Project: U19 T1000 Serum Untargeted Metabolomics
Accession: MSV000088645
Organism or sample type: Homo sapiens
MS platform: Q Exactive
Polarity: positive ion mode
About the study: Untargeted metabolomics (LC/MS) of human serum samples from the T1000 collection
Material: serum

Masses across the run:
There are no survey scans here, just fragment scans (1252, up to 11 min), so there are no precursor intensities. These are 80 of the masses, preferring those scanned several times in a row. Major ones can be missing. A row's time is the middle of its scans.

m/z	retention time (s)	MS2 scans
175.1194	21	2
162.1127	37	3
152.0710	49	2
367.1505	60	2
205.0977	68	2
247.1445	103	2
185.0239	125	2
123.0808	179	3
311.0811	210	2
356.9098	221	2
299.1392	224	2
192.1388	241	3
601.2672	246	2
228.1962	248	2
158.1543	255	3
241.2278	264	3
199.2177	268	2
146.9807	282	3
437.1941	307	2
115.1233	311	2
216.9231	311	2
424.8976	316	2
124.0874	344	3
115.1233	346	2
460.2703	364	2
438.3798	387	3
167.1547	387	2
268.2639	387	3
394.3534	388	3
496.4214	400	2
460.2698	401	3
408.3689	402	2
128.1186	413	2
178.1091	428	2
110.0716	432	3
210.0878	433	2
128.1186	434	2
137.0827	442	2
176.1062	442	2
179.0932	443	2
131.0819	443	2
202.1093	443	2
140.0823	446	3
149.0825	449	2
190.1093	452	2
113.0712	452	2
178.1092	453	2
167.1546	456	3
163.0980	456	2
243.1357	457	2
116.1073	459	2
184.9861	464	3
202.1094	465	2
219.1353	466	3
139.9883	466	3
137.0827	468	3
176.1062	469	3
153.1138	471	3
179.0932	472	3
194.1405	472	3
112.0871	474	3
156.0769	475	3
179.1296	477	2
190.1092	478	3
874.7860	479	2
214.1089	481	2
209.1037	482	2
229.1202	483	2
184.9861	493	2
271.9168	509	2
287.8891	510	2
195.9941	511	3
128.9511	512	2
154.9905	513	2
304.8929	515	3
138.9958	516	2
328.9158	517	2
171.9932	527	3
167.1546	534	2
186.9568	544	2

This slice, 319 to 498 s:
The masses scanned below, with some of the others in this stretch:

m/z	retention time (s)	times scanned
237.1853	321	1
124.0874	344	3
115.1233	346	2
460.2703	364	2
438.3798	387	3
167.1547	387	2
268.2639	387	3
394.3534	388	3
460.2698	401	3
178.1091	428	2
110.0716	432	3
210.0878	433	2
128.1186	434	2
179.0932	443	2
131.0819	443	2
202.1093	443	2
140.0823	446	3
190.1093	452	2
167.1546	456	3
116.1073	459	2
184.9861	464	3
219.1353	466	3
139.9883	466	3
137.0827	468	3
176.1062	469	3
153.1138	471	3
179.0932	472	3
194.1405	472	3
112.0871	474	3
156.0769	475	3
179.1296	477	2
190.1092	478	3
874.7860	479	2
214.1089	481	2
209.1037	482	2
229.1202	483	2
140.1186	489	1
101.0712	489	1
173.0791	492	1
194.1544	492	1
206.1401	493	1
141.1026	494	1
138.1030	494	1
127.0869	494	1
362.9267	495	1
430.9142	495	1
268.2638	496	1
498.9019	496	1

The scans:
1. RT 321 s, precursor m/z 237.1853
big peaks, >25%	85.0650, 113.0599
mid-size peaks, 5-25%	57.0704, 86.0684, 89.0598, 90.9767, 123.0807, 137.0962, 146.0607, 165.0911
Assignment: Composition C15H25O2+; not identified further.
Assigned peaks:
- 57.0704 = C4H9+
- 85.0650 = C5H9O+
- 113.0599 = C6H9O2+
- 123.0807 = C8H11O+
- 137.0962 = C9H13O+
- 165.0911 = C10H13O2+ (loss of C5H12)

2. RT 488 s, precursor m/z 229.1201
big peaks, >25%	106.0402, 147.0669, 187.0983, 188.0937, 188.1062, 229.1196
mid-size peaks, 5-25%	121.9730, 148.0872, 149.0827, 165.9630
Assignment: Tentative composition C11H13N6+. This spectrum alone may not be enough to confirm it.
Assigned peaks:
- 106.0402 = C5H4N3+
- 147.0669 = C7H7N4+ (loss of C4H6N2)
- 148.0872 = C8H10N3+ (loss of C3H3N3)
- 149.0827 = C7H9N4+ (loss of C4H4N2)
- 187.0983 = C10H11N4+ (loss of CH2N2)
- 188.0937 = C9H10N5+ (loss of C2H3N)
- 188.1062 = C10H12N4+•
- 229.1196 = C11H13N6+ precursor

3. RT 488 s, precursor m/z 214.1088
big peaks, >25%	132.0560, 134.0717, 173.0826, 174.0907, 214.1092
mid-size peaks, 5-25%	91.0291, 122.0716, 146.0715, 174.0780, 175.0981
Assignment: Composition C11H12N5+; not identified further. This scan alone may not settle the call.
Assigned peaks:
- 91.0291 = C5H3N2+
- 122.0716 = C6H8N3+ (loss of C5H4N2)
- 132.0560 = C7H6N3+ (loss of C4H6N2)
- 134.0717 = C7H8N3+ (loss of C4H4N2)
- 146.0715 = C8H8N3+ (loss of C3H4N2)
- 173.0826 = C9H9N4+ (loss of C2H3N)
- 174.0780 = C8H8N5+ (loss of C3H4)
- 174.0907 = C9H10N4+•
- 175.0981 = C9H11N4+ (loss of C2HN)
- 214.1092 = C11H12N5+ precursor

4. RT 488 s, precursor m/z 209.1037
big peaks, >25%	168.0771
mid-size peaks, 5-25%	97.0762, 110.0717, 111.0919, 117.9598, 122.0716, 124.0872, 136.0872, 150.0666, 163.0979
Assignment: Tentative composition C9H13N4O2+.
Assigned peaks:
- 97.0762 = C5H9N2+
- 110.0717 = C5H8N3+ (loss of C4H5NO2)
- 111.0919 = C6H11N2+ (loss of C3H2N2O2)
- 122.0716 = C6H8N3+ (loss of C3H5NO2)
- 124.0872 = C6H10N3+ (loss of C3H3NO2)
- 136.0872 = C7H10N3+ (loss of C2H3NO2)
- 150.0666 = C7H8N3O+ (loss of C2H5NO)
- 163.0979 = C8H11N4+ (loss of CH2O2)
- 168.0771 = C7H10N3O2+ (loss of C2H3N)

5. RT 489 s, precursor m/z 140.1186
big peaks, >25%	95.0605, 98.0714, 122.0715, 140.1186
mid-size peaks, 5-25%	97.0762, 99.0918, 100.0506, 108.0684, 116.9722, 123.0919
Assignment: Likely formula C7H13N3 ([M+H]+, ion C7H14N3+).
Assigned peaks:
- 95.0605 = C5H7N2+ (loss of C2H7N)
- 97.0762 = C5H9N2+ (loss of C2H5N)
- 98.0714 = C4H8N3+ (loss of C3H6)
- 99.0918 = C5H11N2+ (loss of C2H3N)
- 108.0684 = C6H8N2+•
- 123.0919 = C7H11N2+ (loss of NH3)
- 140.1186 = C7H14N3+ precursor

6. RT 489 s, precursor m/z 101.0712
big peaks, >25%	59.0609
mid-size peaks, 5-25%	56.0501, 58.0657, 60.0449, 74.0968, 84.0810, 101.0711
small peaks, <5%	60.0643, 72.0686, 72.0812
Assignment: Likely formula C4H8N2O ([M+H]+, ion C4H9N2O+).
Assigned peaks:
- 56.0501 = C3H6N+ (loss of CH3NO)
- 58.0657 = C3H8N+ (loss of HNCO)
- 59.0609 = C2H7N2+ (loss of C2H2O)
- 60.0449 = C2H6NO+ (loss of C2H3N)
- 101.0711 = C4H9N2O+ precursor

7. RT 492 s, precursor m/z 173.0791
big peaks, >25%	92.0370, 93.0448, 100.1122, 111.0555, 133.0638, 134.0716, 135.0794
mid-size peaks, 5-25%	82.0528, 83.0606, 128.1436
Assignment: Fragments with one fitting formula: 134.0716 C7H8N3+, 111.0555 C5H7N2O+, 93.0448 C5H5N2+, 83.0606 C4H7N2+.

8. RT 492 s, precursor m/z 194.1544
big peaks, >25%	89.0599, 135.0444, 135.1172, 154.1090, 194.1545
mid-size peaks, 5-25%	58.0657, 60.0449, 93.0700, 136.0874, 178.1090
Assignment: Composition C12H20NO+; not identified further. This scan alone may not settle the call.

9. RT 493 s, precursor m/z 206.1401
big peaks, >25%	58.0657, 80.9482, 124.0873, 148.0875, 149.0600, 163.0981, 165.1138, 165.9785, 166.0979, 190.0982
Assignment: Tentative composition C10H16N5+.
Assigned peaks:
- 58.0657 = C3H8N+
- 124.0873 = C6H10N3+ (loss of C4H6N2)
- 148.0875 = C8H10N3+ (loss of C2H6N2)
- 163.0981 = C8H11N4+ (loss of C2H5N)
- 165.1138 = C8H13N4+ (loss of C2H3N)

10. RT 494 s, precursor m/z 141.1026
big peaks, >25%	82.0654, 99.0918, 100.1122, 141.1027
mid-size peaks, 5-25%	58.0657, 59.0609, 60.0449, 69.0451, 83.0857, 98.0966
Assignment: Likely formula C7H12N2O ([M+H]+, ion C7H13N2O+).
Assigned peaks:
- 58.0657 = C3H8N+ (loss of C4H5NO)
- 59.0609 = C2H7N2+ (loss of C5H6O)
- 60.0449 = C2H6NO+ (loss of C5H7N)
- 69.0451 = C3H5N2+ (loss of C4H8O)
- 82.0654 = C5H8N+ (loss of C2H5NO)
- 83.0857 = C6H11+ (loss of CH2N2O)
- 98.0966 = C6H12N+ (loss of HNCO)
- 99.0918 = C5H11N2+ (loss of C2H2O)
- 141.1027 = C7H13N2O+ precursor

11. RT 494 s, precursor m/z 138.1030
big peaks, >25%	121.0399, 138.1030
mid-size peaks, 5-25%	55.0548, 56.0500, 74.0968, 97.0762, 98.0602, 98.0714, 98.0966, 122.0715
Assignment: Composition C7H12N3+; not identified further. This scan alone may not settle the call.
Assigned peaks:
- 55.0548 = C4H7+ (loss of C3H5N3)
- 56.0500 = C3H6N+ (loss of C4H6N2)
- 97.0762 = C5H9N2+ (loss of C2H3N)
- 98.0714 = C4H8N3+ (loss of C3H4)
- 98.0966 = C6H12N+ (loss of CN2)
- 122.0715 = C6H8N3+ (loss of CH4)
- 138.1030 = C7H12N3+ precursor

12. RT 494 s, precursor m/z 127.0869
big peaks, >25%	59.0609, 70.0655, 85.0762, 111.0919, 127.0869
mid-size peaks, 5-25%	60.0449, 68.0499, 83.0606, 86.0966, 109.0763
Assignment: Composition C6H11N2O+; not identified further.
Assigned peaks:
- 59.0609 = C2H7N2+ (loss of C4H4O)
- 60.0449 = C2H6NO+ (loss of C4H5N)
- 68.0499 = C4H6N+ (loss of C2H5NO)
- 70.0655 = C4H8N+ (loss of C2H3NO)
- 83.0606 = C4H7N2+ (loss of C2H4O)
- 85.0762 = C4H9N2+ (loss of C2H2O)
- 109.0763 = C6H9N2+ (loss of H2O)
- 127.0869 = C6H11N2O+ precursor

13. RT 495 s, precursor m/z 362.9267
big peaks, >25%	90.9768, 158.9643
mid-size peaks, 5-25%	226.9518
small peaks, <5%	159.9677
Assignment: Reads as salt cluster ion.

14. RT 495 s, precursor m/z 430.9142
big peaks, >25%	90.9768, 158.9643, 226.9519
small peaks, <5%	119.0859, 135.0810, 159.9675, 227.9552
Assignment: Reads as salt cluster ion.

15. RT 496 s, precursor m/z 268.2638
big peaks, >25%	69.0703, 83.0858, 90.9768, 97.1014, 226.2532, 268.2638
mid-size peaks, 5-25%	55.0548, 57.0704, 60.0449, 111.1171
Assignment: Tentative composition C17H34NO+.
Assigned peaks:
- 55.0548 = C4H7+
- 57.0704 = C4H9+
- 60.0449 = C2H6NO+
- 69.0703 = C5H9+
- 83.0858 = C6H11+
- 97.1014 = C7H13+
- 111.1171 = C8H15+
- 226.2532 = C15H32N+ (loss of C2H2O)
- 268.2638 = C17H34NO+ precursor

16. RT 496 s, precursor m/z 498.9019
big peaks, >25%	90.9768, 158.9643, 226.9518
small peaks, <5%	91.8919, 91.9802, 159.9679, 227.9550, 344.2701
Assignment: Reads as salt cluster ion.

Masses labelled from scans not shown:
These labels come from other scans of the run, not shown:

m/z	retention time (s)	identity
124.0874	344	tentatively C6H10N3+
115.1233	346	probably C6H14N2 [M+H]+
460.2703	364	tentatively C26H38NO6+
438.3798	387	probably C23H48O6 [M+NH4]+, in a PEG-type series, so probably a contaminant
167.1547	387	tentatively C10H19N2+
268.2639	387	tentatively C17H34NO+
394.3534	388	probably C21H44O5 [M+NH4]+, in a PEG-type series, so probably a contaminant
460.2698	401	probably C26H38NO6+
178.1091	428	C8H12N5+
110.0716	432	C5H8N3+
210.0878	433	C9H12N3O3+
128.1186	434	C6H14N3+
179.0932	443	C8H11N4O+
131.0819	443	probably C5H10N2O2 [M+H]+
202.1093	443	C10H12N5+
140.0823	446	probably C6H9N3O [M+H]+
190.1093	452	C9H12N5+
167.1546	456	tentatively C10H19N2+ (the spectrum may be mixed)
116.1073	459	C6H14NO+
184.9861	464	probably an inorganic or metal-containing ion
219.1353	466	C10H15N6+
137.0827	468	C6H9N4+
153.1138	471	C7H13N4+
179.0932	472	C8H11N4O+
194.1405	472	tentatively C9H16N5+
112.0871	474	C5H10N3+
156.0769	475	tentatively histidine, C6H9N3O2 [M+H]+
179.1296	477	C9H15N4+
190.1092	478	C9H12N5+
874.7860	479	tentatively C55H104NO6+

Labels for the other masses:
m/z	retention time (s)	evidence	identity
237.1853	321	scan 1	C15H25O2+
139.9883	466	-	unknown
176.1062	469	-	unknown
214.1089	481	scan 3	probably C11H12N5+
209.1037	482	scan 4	tentatively C9H13N4O2+
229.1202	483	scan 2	tentatively C11H13N6+
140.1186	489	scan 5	probably C7H13N3 [M+H]+
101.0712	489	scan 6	probably C4H8N2O [M+H]+
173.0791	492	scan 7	unknown
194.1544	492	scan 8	probably C12H20NO+
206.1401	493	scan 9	tentatively C10H16N5+
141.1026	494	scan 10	probably C7H12N2O [M+H]+
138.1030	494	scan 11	probably C7H12N3+
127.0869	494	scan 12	C6H11N2O+
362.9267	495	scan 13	probably a salt cluster ion
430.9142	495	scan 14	probably a salt cluster ion
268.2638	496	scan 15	tentatively C17H34NO+
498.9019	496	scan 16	probably a salt cluster ion